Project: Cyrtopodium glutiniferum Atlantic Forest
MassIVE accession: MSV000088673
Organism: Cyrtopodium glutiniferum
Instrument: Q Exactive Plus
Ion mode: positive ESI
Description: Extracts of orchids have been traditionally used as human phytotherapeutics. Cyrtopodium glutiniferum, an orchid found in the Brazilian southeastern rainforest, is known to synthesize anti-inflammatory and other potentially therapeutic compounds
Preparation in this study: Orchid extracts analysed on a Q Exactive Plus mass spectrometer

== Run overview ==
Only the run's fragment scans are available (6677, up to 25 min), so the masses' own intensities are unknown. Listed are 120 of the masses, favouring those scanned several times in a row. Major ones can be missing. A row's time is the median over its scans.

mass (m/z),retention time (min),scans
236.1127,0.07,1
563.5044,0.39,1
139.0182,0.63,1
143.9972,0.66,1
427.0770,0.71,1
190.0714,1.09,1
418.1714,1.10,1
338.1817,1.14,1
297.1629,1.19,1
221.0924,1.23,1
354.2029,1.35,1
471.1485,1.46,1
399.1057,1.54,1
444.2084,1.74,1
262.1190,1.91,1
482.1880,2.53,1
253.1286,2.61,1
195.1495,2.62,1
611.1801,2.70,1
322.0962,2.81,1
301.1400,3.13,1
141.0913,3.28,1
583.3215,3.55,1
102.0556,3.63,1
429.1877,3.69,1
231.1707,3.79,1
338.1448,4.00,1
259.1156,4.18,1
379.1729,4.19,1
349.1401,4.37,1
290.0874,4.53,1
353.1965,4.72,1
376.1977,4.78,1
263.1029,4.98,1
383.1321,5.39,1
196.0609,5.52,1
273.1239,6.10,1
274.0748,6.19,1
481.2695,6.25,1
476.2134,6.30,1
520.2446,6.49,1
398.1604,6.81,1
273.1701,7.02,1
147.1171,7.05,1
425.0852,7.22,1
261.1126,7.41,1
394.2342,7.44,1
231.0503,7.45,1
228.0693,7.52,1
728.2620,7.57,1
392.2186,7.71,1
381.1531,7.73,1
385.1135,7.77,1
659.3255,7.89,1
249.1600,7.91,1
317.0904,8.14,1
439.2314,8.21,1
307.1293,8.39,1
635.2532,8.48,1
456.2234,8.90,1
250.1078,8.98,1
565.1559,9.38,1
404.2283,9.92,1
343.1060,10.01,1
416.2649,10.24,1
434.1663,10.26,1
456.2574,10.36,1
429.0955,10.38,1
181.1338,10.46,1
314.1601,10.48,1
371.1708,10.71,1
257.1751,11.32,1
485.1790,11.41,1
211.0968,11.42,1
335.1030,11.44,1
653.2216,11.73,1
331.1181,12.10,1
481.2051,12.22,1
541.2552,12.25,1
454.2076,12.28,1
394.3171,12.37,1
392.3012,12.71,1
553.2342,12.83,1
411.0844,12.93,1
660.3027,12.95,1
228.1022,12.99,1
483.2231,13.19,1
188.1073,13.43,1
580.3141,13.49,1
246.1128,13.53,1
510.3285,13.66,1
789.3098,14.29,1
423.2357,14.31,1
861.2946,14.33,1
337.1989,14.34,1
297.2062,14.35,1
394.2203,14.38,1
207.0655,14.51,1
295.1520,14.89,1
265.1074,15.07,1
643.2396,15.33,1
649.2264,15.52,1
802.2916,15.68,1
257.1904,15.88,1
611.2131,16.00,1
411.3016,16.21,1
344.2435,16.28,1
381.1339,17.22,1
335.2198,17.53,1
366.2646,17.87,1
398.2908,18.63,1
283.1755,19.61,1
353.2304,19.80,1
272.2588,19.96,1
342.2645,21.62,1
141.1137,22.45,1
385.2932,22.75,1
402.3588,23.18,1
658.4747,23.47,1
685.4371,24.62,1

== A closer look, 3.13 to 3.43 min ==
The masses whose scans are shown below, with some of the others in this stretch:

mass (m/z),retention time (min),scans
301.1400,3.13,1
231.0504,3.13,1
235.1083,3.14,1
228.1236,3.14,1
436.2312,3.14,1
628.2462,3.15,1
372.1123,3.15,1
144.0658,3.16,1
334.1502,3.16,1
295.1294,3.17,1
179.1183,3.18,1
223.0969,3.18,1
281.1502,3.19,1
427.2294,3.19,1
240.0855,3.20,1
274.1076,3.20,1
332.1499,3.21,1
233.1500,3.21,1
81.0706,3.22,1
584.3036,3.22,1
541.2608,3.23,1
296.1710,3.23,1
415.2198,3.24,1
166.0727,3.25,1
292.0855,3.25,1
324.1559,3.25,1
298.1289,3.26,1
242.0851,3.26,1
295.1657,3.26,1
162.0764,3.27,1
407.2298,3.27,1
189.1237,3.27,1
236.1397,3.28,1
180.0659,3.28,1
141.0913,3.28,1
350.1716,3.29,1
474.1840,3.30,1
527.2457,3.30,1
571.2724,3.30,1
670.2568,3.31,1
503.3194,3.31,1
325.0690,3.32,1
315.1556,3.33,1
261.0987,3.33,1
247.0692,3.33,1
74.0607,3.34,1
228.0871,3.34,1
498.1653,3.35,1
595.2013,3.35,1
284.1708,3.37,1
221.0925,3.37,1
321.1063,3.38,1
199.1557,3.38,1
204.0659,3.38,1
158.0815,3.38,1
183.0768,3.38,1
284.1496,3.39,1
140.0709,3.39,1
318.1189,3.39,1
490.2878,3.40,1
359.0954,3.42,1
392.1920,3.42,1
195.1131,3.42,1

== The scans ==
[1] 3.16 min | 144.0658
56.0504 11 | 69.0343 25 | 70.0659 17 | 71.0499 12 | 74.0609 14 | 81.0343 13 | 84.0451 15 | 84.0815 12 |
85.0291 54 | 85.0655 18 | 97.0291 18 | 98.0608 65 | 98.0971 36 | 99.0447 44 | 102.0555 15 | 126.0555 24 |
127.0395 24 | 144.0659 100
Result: The ion is C6H10NO3+. Estimated probability 0.99.
Assigned peaks: 56.0504 = C3H6N+; 69.0343 = C4H5O+; 70.0659 = C4H8N+; 71.0499 = C4H7O+; 74.0609 = C3H8NO+; 81.0343 = C5H5O+; 84.0451 = C4H6NO+; 85.0291 = C4H5O2+; 85.0655 = C5H9O+; 97.0291 = C5H5O2+; 98.0608 = C5H8NO+; 99.0447 = C5H7O2+; 102.0555 = C4H8NO2+; 126.0555 = C6H8NO2+; 127.0395 = C6H7O3+; 144.0659 = precursor

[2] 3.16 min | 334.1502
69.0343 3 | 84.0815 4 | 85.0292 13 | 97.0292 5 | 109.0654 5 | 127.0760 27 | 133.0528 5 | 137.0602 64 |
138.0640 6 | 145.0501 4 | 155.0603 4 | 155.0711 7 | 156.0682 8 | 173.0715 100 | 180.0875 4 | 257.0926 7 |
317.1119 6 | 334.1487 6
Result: Likely formula C14H20O8 ([M+NH4]+, ion C14H24NO8+). Estimated probability 0.98.
Assigned peaks: 85.0292 = C4H5O2+; 97.0292 = C5H5O2+; 109.0654 = C7H9O+; 127.0760 = C7H11O2+; 137.0602 = C8H9O2+; 155.0711 = C8H11O3+; 180.0875 = C6H14NO5+; 334.1487 = precursor

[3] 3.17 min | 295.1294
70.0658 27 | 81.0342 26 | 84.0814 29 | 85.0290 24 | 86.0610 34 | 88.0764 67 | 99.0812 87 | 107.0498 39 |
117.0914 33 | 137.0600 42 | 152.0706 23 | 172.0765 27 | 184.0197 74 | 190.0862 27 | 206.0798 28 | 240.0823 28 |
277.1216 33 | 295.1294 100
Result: Tentative composition C14H19N2O5+. Estimated probability 0.65.
Assigned peaks: 70.0658 = C4H8N+; 81.0342 = C5H5O+; 84.0814 = C5H10N+; 85.0290 = C4H5O2+; 86.0610 = C4H8NO+; 88.0764 = C4H10NO+; 99.0812 = C6H11O+; 107.0498 = C7H7O+; 117.0914 = C6H13O2+; 137.0600 = C8H9O2+; 152.0706 = C8H10NO2+; 172.0765 = C11H10NO+; 295.1294 = precursor

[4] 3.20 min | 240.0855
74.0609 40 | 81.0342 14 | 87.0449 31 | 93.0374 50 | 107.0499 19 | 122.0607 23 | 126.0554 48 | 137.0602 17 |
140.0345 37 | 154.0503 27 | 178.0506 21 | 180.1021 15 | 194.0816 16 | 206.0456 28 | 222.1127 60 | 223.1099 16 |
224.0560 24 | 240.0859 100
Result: Precursor loses CH2O2 to 194.0816. By mass alone: 154.0503 C7H8NO3+, 126.0554 C6H8NO2+, 122.0607 C7H8NO+, 107.0499 C7H7O+, 87.0449 C4H7O2+, 81.0342 C5H5O+, 74.0609 C3H8NO+.

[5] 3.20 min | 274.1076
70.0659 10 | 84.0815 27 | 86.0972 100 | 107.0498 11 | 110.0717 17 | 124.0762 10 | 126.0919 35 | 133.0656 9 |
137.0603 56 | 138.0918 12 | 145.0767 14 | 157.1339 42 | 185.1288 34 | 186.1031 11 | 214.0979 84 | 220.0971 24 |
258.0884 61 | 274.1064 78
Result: By mass alone: 157.1339 C8H17N2O+, 145.0767 C9H9N2+, 138.0918 C8H12NO+, 126.0919 C7H12NO+, 124.0762 C7H10NO+, 110.0717 C5H8N3+, 107.0498 C7H7O+, 86.0972 C5H12N+, 84.0815 C5H10N+, 70.0659 C4H8N+. Possible markers: 110.0717 (histidine immonium), 86.0972 (leucine or isoleucine immonium), 84.0815 (lysine or pipecolate immonium).

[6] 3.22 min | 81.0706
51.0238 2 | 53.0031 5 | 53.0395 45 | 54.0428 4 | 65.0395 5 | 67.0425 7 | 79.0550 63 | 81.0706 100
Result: Precursor loses C2H4 to 53.0395. By mass alone: 79.0550 C6H7+.

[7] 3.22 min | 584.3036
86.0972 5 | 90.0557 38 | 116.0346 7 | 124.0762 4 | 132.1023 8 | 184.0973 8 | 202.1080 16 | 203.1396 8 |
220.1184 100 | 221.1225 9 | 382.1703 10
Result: By mass alone: 132.1023 C6H14NO2+, 116.0346 C4H6NO3+, 90.0557 C3H8NO2+, 86.0972 C5H12N+.

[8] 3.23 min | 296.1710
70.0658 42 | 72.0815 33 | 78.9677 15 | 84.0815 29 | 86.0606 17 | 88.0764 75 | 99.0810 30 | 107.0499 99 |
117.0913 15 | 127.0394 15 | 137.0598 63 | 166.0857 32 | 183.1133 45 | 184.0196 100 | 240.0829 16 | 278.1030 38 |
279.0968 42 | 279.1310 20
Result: By mass alone: 117.0913 C6H13O2+, 99.0810 C6H11O+, 88.0764 C4H10NO+, 86.0606 C4H8NO+, 84.0815 C5H10N+, 72.0815 C4H10N+, 70.0658 C4H8N+. Possible markers: 84.0815 (lysine or pipecolate immonium), 70.0658 (proline immonium).

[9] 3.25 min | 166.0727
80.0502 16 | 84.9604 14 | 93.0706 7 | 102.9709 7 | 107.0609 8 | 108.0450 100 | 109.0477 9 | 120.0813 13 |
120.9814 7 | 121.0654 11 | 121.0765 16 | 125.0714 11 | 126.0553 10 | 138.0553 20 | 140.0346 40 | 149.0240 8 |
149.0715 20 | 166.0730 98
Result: Likely formula C6H7N5O ([M+H]+, ion C6H8N5O+).

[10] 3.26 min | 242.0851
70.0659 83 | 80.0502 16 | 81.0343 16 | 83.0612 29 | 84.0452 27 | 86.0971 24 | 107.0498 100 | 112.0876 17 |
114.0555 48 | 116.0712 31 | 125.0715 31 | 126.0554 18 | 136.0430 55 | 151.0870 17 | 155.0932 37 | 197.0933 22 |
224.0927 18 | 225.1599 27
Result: Tentative formulas, best first: C11H16NO3S+ 0.54. If right, neutral C11H15NO3S, [M+H]+. Under C11H16NO3S+: fragments: 136.0430 C4H10NO2S+, 126.0554 C6H8NO2+, 116.0712 C5H10NO2+, 114.0555 C5H8NO2+, 107.0498 C7H7O+, 86.0971 C5H12N+, 84.0452 C4H6NO+, 81.0343 C5H5O+, 80.0502 C5H6N+, 70.0659 C4H8N+.

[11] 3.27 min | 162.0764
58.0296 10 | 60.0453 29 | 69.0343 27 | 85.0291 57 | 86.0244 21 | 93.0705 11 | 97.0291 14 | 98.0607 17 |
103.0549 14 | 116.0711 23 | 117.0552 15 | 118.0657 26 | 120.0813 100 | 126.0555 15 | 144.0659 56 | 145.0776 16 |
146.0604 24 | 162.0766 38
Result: The ion is C6H12NO4+. Estimated probability 1.00.
Structure candidates, most likely first: 2-amino-3,4,5,6-tetrahydroxyhexanal, NC(C=O)C(O)C(O)C(O)CO as [M+H-H2O]+: 0.11; Glucosamine, NC1C(O)OC(CO)C(O)C1O as [M+H-H2O]+: 0.05; 3-amino-2,3-dideoxy-scyllo-inosose, NC1CC(=O)C(O)C(O)C1O as [M+H]+: 0.03; other: 0.81
Assigned peaks: 58.0296 = C2H4NO+; 60.0453 = C2H6NO+; 69.0343 = C4H5O+; 85.0291 = C4H5O2+; 86.0244 = C3H4NO2+; 97.0291 = C5H5O2+; 98.0607 = C5H8NO+; 116.0711 = C5H10NO2+; 117.0552 = C5H9O3+; 126.0555 = C6H8NO2+; 144.0659 = C6H10NO3+; 162.0766 = precursor

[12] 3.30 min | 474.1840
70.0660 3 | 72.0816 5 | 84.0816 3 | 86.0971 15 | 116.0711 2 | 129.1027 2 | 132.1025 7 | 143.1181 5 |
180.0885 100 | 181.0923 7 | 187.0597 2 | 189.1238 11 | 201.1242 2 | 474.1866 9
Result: By mass alone: 132.1025 C6H14NO2+, 86.0971 C5H12N+, 72.0816 C4H10N+. Possible markers: 86.0971 (leucine or isoleucine immonium).

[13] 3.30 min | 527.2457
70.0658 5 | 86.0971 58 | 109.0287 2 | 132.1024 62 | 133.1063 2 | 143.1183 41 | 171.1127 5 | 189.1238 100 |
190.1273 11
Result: By mass alone: 143.1183 C7H15N2O+, 132.1024 C6H14NO2+, 86.0971 C5H12N+. Possible markers: 86.0971 (leucine or isoleucine immonium).

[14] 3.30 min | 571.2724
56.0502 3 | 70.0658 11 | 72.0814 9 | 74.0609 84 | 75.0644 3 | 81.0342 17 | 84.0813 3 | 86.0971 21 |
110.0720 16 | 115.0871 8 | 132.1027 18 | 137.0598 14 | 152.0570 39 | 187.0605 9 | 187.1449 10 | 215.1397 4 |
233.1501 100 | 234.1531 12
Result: By mass alone: 132.1027 C6H14NO2+, 115.0871 C5H11N2O+, 110.0720 C5H8N3+, 86.0971 C5H12N+, 81.0342 C5H5O+, 74.0609 C3H8NO+, 72.0814 C4H10N+, 70.0658 C4H8N+. Possible markers: 110.0720 (histidine immonium), 86.0971 (leucine or isoleucine immonium).

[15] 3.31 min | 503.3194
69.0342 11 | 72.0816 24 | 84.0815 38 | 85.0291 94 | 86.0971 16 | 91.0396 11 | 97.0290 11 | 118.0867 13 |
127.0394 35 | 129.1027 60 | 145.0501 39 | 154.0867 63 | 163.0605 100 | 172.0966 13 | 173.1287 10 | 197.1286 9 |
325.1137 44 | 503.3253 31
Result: By mass alone: 154.0867 C8H12NO2+, 145.0501 C6H9O4+, 129.1027 C6H13N2O+, 127.0394 C6H7O3+, 118.0867 C5H12NO2+, 97.0290 C5H5O2+, 91.0396 C3H7O3+, 86.0971 C5H12N+, 85.0291 C4H5O2+, 84.0815 C5H10N+, 72.0816 C4H10N+, 69.0342 C4H5O+. Possible markers: 86.0971 (leucine or isoleucine immonium), 84.0815 (lysine or pipecolate immonium).

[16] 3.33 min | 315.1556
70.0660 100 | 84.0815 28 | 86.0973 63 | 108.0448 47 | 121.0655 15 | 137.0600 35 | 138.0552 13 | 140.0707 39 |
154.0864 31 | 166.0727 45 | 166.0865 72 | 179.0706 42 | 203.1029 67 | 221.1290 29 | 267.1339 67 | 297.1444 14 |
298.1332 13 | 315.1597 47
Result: Tentative composition C14H23N2O6+. Estimated probability 0.86.
Assigned peaks: 70.0660 = C4H8N+; 84.0815 = C5H10N+; 86.0973 = C5H12N+; 108.0448 = C6H6NO+; 121.0655 = C8H9O+; 137.0600 = C8H9O2+; 138.0552 = C7H8NO2+; 140.0707 = C7H10NO2+; 154.0864 = C8H12NO2+; 166.0727 = C5H12NO5+; 166.0865 = C9H12NO2+; 179.0706 = C10H11O3+; 203.1029 = C8H15N2O4+; 221.1290 = C12H17N2O2+; 315.1597 = precursor

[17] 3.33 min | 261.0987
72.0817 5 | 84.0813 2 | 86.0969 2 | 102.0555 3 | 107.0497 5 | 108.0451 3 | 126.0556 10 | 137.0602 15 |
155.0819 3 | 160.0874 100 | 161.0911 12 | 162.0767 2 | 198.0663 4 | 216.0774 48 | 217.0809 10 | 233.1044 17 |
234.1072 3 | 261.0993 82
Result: Likely formula C12H12N4O3 ([M+H]+, ion C12H13N4O3+). Estimated probability 0.75.
Assigned peaks: 107.0497 = C7H7O+; 126.0556 = C6H8NO2+; 137.0602 = C8H9O2+; 160.0874 = C9H10N3+; 216.0774 = C11H10N3O2+; 233.1044 = C11H13N4O2+; 261.0993 = precursor

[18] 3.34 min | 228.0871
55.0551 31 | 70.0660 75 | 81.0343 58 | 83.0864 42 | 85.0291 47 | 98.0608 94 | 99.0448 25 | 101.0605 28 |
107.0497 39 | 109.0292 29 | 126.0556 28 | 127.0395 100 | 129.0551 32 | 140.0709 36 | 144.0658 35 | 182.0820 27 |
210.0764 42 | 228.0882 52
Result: The ion is C10H14NO5+. Estimated probability 0.99.
Assigned peaks: 55.0551 = C4H7+; 70.0660 = C4H8N+; 81.0343 = C5H5O+; 83.0864 = C6H11+; 85.0291 = C4H5O2+; 98.0608 = C5H8NO+; 99.0448 = C5H7O2+; 101.0605 = C5H9O2+; 107.0497 = C7H7O+; 109.0292 = C6H5O2+; 126.0556 = C6H8NO2+; 127.0395 = C6H7O3+; 129.0551 = C6H9O3+; 140.0709 = C7H10NO2+; 144.0658 = C6H10NO3+; 182.0820 = C9H12NO3+; 210.0764 = C10H12NO4+; 228.0882 = precursor

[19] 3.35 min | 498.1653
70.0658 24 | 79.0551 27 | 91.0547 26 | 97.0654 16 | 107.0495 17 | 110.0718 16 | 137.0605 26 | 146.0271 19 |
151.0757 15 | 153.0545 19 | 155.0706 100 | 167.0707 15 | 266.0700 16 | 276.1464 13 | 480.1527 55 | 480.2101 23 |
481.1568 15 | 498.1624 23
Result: By mass alone: 155.0706 C8H11O3+, 137.0605 C8H9O2+, 110.0718 C5H8N3+, 107.0495 C7H7O+, 97.0654 C6H9O+, 91.0547 C7H7+, 79.0551 C6H7+, 70.0658 C4H8N+. Possible markers: 110.0718 (histidine immonium), 91.0547 (benzyl or tropylium), 70.0658 (proline immonium).

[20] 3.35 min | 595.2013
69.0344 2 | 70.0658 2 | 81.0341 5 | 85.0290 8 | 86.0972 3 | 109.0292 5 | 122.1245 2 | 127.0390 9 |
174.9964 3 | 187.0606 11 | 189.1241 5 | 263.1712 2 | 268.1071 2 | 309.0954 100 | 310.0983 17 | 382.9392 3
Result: Formula only (level 4): C31H24F2N8O3, [M+H]+.
Assigned peaks: 85.0290 = C4H5O2+; 127.0390 = C6H7O3+; 187.0606 = C7H5N7+•; 309.0954 = C17H11F2N4+

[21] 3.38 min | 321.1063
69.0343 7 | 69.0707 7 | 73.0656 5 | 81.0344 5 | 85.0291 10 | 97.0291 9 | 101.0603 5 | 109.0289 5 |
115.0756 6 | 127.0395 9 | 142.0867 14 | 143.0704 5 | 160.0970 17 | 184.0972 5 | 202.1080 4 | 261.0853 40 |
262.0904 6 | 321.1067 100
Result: Precursor loses C2H4O2 to 261.0853. By mass alone: 142.0867 C7H12NO2+, 127.0395 C6H7O3+, 115.0756 C6H11O2+, 109.0289 C6H5O2+, 101.0603 C5H9O2+, 97.0291 C5H5O2+, 85.0291 C4H5O2+, 81.0344 C5H5O+, 73.0656 C4H9O+, 69.0707 C5H9+, 69.0343 C4H5O+.

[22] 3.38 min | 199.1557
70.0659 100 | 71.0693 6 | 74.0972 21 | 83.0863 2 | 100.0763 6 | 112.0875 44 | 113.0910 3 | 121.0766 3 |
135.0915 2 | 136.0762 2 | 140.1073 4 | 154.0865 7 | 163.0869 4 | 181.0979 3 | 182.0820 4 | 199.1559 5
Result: The ion is C9H19N4O+. Estimated probability 1.00.
Assigned peaks: 70.0659 = C4H8N+; 74.0972 = C4H12N+; 100.0763 = C5H10NO+; 112.0875 = C5H10N3+; 199.1559 = precursor

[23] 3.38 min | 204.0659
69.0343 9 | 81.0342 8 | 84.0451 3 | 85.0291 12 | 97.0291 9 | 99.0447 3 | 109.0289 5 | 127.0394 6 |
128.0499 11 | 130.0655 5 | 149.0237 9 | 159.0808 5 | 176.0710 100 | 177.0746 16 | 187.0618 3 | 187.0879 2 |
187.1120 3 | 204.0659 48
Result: The ion is C11H10NO3+. Estimated probability 1.00.
Assigned peaks: 69.0343 = C4H5O+; 81.0342 = C5H5O+; 85.0291 = C4H5O2+; 97.0291 = C5H5O2+; 109.0289 = C6H5O2+; 127.0394 = C6H7O3+; 128.0499 = C9H6N+; 130.0655 = C9H8N+; 149.0237 = C8H5O3+; 176.0710 = C10H10NO2+; 204.0659 = precursor

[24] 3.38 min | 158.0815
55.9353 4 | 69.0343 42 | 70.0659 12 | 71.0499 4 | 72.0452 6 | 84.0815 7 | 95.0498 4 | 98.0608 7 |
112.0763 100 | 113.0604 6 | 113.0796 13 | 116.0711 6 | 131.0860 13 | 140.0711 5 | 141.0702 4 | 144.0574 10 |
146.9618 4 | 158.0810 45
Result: Likely formula C7H11NO3 ([M+H]+, ion C7H12NO3+). Estimated probability 0.83.
Structure candidates for C7H11NO3 [M+H]+, most likely first: 2-amino-4-oxohept-5-enoic acid, CC=CC(=O)CC(N)C(=O)O: 0.19; 2-amino-5-methyl-4-oxohex-5-enoic acid, C=C(C)C(=O)CC(N)C(=O)O: 0.13; other: 0.68
Assigned peaks: 69.0343 = C4H5O+; 70.0659 = C4H8N+; 72.0452 = C3H6NO+; 84.0815 = C5H10N+; 95.0498 = C6H7O+; 98.0608 = C5H8NO+; 112.0763 = C6H10NO+; 113.0604 = C6H9O2+; 116.0711 = C5H10NO2+; 140.0711 = C7H10NO2+; 158.0810 = precursor

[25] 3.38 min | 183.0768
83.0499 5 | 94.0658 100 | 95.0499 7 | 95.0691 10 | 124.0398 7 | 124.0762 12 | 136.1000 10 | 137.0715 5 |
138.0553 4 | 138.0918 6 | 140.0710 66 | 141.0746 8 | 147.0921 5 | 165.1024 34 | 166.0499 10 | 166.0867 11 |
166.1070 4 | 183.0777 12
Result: Likely formula C8H10N2O3 ([M+H]+, ion C8H11N2O3+). Estimated probability 0.82.
Assigned peaks: 83.0499 = C5H7O+; 94.0658 = C6H8N+; 95.0499 = C6H7O+; 124.0398 = C6H6NO2+; 124.0762 = C7H10NO+; 137.0715 = C7H9N2O+; 138.0553 = C7H8NO2+; 140.0710 = C7H10NO2+; 166.0499 = C8H8NO3+; 183.0777 = precursor

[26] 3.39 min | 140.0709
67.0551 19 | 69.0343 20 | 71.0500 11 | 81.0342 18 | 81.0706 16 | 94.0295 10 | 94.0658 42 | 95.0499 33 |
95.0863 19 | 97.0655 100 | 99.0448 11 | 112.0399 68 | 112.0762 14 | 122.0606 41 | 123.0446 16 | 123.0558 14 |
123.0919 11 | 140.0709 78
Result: The ion is C7H10NO2+. Estimated probability 0.99.
Assigned peaks: 67.0551 = C5H7+; 69.0343 = C4H5O+; 71.0500 = C4H7O+; 81.0342 = C5H5O+; 81.0706 = C6H9+; 94.0295 = C5H4NO+; 94.0658 = C6H8N+; 95.0499 = C6H7O+; 97.0655 = C6H9O+; 99.0448 = C5H7O2+; 112.0399 = C5H6NO2+; 112.0762 = C6H10NO+; 122.0606 = C7H8NO+; 123.0446 = C7H7O2+; 140.0709 = precursor

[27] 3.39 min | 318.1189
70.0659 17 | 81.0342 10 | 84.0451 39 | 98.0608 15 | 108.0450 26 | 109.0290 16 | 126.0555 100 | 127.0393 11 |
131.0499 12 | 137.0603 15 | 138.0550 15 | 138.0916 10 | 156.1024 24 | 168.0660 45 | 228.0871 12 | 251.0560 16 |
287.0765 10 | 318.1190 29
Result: The ion is C13H20NO8+. Estimated probability 0.97.
Assigned peaks: 70.0659 = C4H8N+; 81.0342 = C5H5O+; 84.0451 = C4H6NO+; 98.0608 = C5H8NO+; 108.0450 = C6H6NO+; 109.0290 = C6H5O2+; 126.0555 = C6H8NO2+; 127.0393 = C6H7O3+; 131.0499 = C9H7O+; 137.0603 = C8H9O2+; 138.0550 = C7H8NO2+; 138.0916 = C8H12NO+; 156.1024 = C8H14NO2+; 168.0660 = C8H10NO3+; 228.0871 = C10H14NO5+; 251.0560 = C12H11O6+; 318.1190 = precursor

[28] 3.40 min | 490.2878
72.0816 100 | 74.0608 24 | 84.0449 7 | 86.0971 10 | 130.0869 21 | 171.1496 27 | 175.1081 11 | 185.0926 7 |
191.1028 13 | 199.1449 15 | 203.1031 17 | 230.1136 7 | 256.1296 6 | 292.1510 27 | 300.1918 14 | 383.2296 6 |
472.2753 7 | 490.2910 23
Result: By mass alone: 130.0869 C6H12NO2+, 86.0971 C5H12N+, 84.0449 C4H6NO+, 74.0608 C3H8NO+, 72.0816 C4H10N+.

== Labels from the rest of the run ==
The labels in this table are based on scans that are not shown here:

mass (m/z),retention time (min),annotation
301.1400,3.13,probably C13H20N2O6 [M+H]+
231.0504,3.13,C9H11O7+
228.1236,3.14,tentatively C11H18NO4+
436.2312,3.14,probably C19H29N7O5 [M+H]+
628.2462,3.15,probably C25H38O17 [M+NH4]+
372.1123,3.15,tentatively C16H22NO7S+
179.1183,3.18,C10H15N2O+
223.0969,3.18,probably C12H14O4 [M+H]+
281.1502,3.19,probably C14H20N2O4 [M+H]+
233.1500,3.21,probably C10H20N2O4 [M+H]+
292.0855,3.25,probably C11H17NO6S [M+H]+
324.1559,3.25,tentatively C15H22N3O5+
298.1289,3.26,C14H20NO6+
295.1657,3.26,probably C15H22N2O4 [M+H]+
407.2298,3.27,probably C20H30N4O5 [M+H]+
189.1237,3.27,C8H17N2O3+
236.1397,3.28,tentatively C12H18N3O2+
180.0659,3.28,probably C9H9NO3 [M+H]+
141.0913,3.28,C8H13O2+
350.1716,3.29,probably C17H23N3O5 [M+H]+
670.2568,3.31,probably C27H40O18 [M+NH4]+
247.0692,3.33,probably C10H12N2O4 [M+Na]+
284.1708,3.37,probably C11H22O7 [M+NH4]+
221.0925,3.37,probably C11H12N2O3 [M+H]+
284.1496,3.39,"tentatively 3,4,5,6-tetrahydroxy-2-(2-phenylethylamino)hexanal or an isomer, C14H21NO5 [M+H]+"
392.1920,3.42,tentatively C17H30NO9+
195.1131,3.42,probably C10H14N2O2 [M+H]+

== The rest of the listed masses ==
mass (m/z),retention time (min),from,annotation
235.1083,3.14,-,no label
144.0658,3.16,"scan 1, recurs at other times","C6H10NO3+ (perhaps background, or a peak's tail)"
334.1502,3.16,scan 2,probably C14H20O8 [M+NH4]+
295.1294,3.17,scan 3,tentatively C14H19N2O5+
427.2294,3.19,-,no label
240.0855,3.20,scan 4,no label
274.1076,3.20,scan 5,no label
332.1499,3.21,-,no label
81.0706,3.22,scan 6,no label
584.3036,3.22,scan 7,no label
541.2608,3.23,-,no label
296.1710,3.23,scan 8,no label
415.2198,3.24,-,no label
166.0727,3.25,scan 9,probably C6H7N5O [M+H]+
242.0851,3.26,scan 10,no label
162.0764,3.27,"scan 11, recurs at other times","C6H12NO4+ (perhaps background, or a peak's tail)"
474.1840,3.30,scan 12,no label
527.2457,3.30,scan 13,no label
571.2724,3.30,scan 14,no label
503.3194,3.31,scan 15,no label
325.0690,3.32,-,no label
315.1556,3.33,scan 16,tentatively C14H23N2O6+
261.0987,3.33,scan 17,probably C12H12N4O3 [M+H]+
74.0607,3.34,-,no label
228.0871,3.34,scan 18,C10H14NO5+
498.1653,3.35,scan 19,no label
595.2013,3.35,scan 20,probably C31H24F2N8O3 [M+H]+
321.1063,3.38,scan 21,no label
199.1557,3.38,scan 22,C9H19N4O+
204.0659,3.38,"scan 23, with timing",probably [M+H-NH3]+ of the molecule that gives 221.0925 (C11H12N2O3)
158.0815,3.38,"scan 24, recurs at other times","probably C7H11NO3 [M+H]+ (perhaps background, or a peak's tail)"
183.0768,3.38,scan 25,probably C8H10N2O3 [M+H]+
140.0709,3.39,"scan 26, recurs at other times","C7H10NO2+ (perhaps background, or a peak's tail)"
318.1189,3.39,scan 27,C13H20NO8+
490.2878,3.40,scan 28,no label
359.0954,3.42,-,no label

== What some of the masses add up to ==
- At 3.37 min, 2 masses probably come from one molecule, C11H12N2O3: 221.0925 [M+H]+ and 204.0659 [M+H-NH3]+.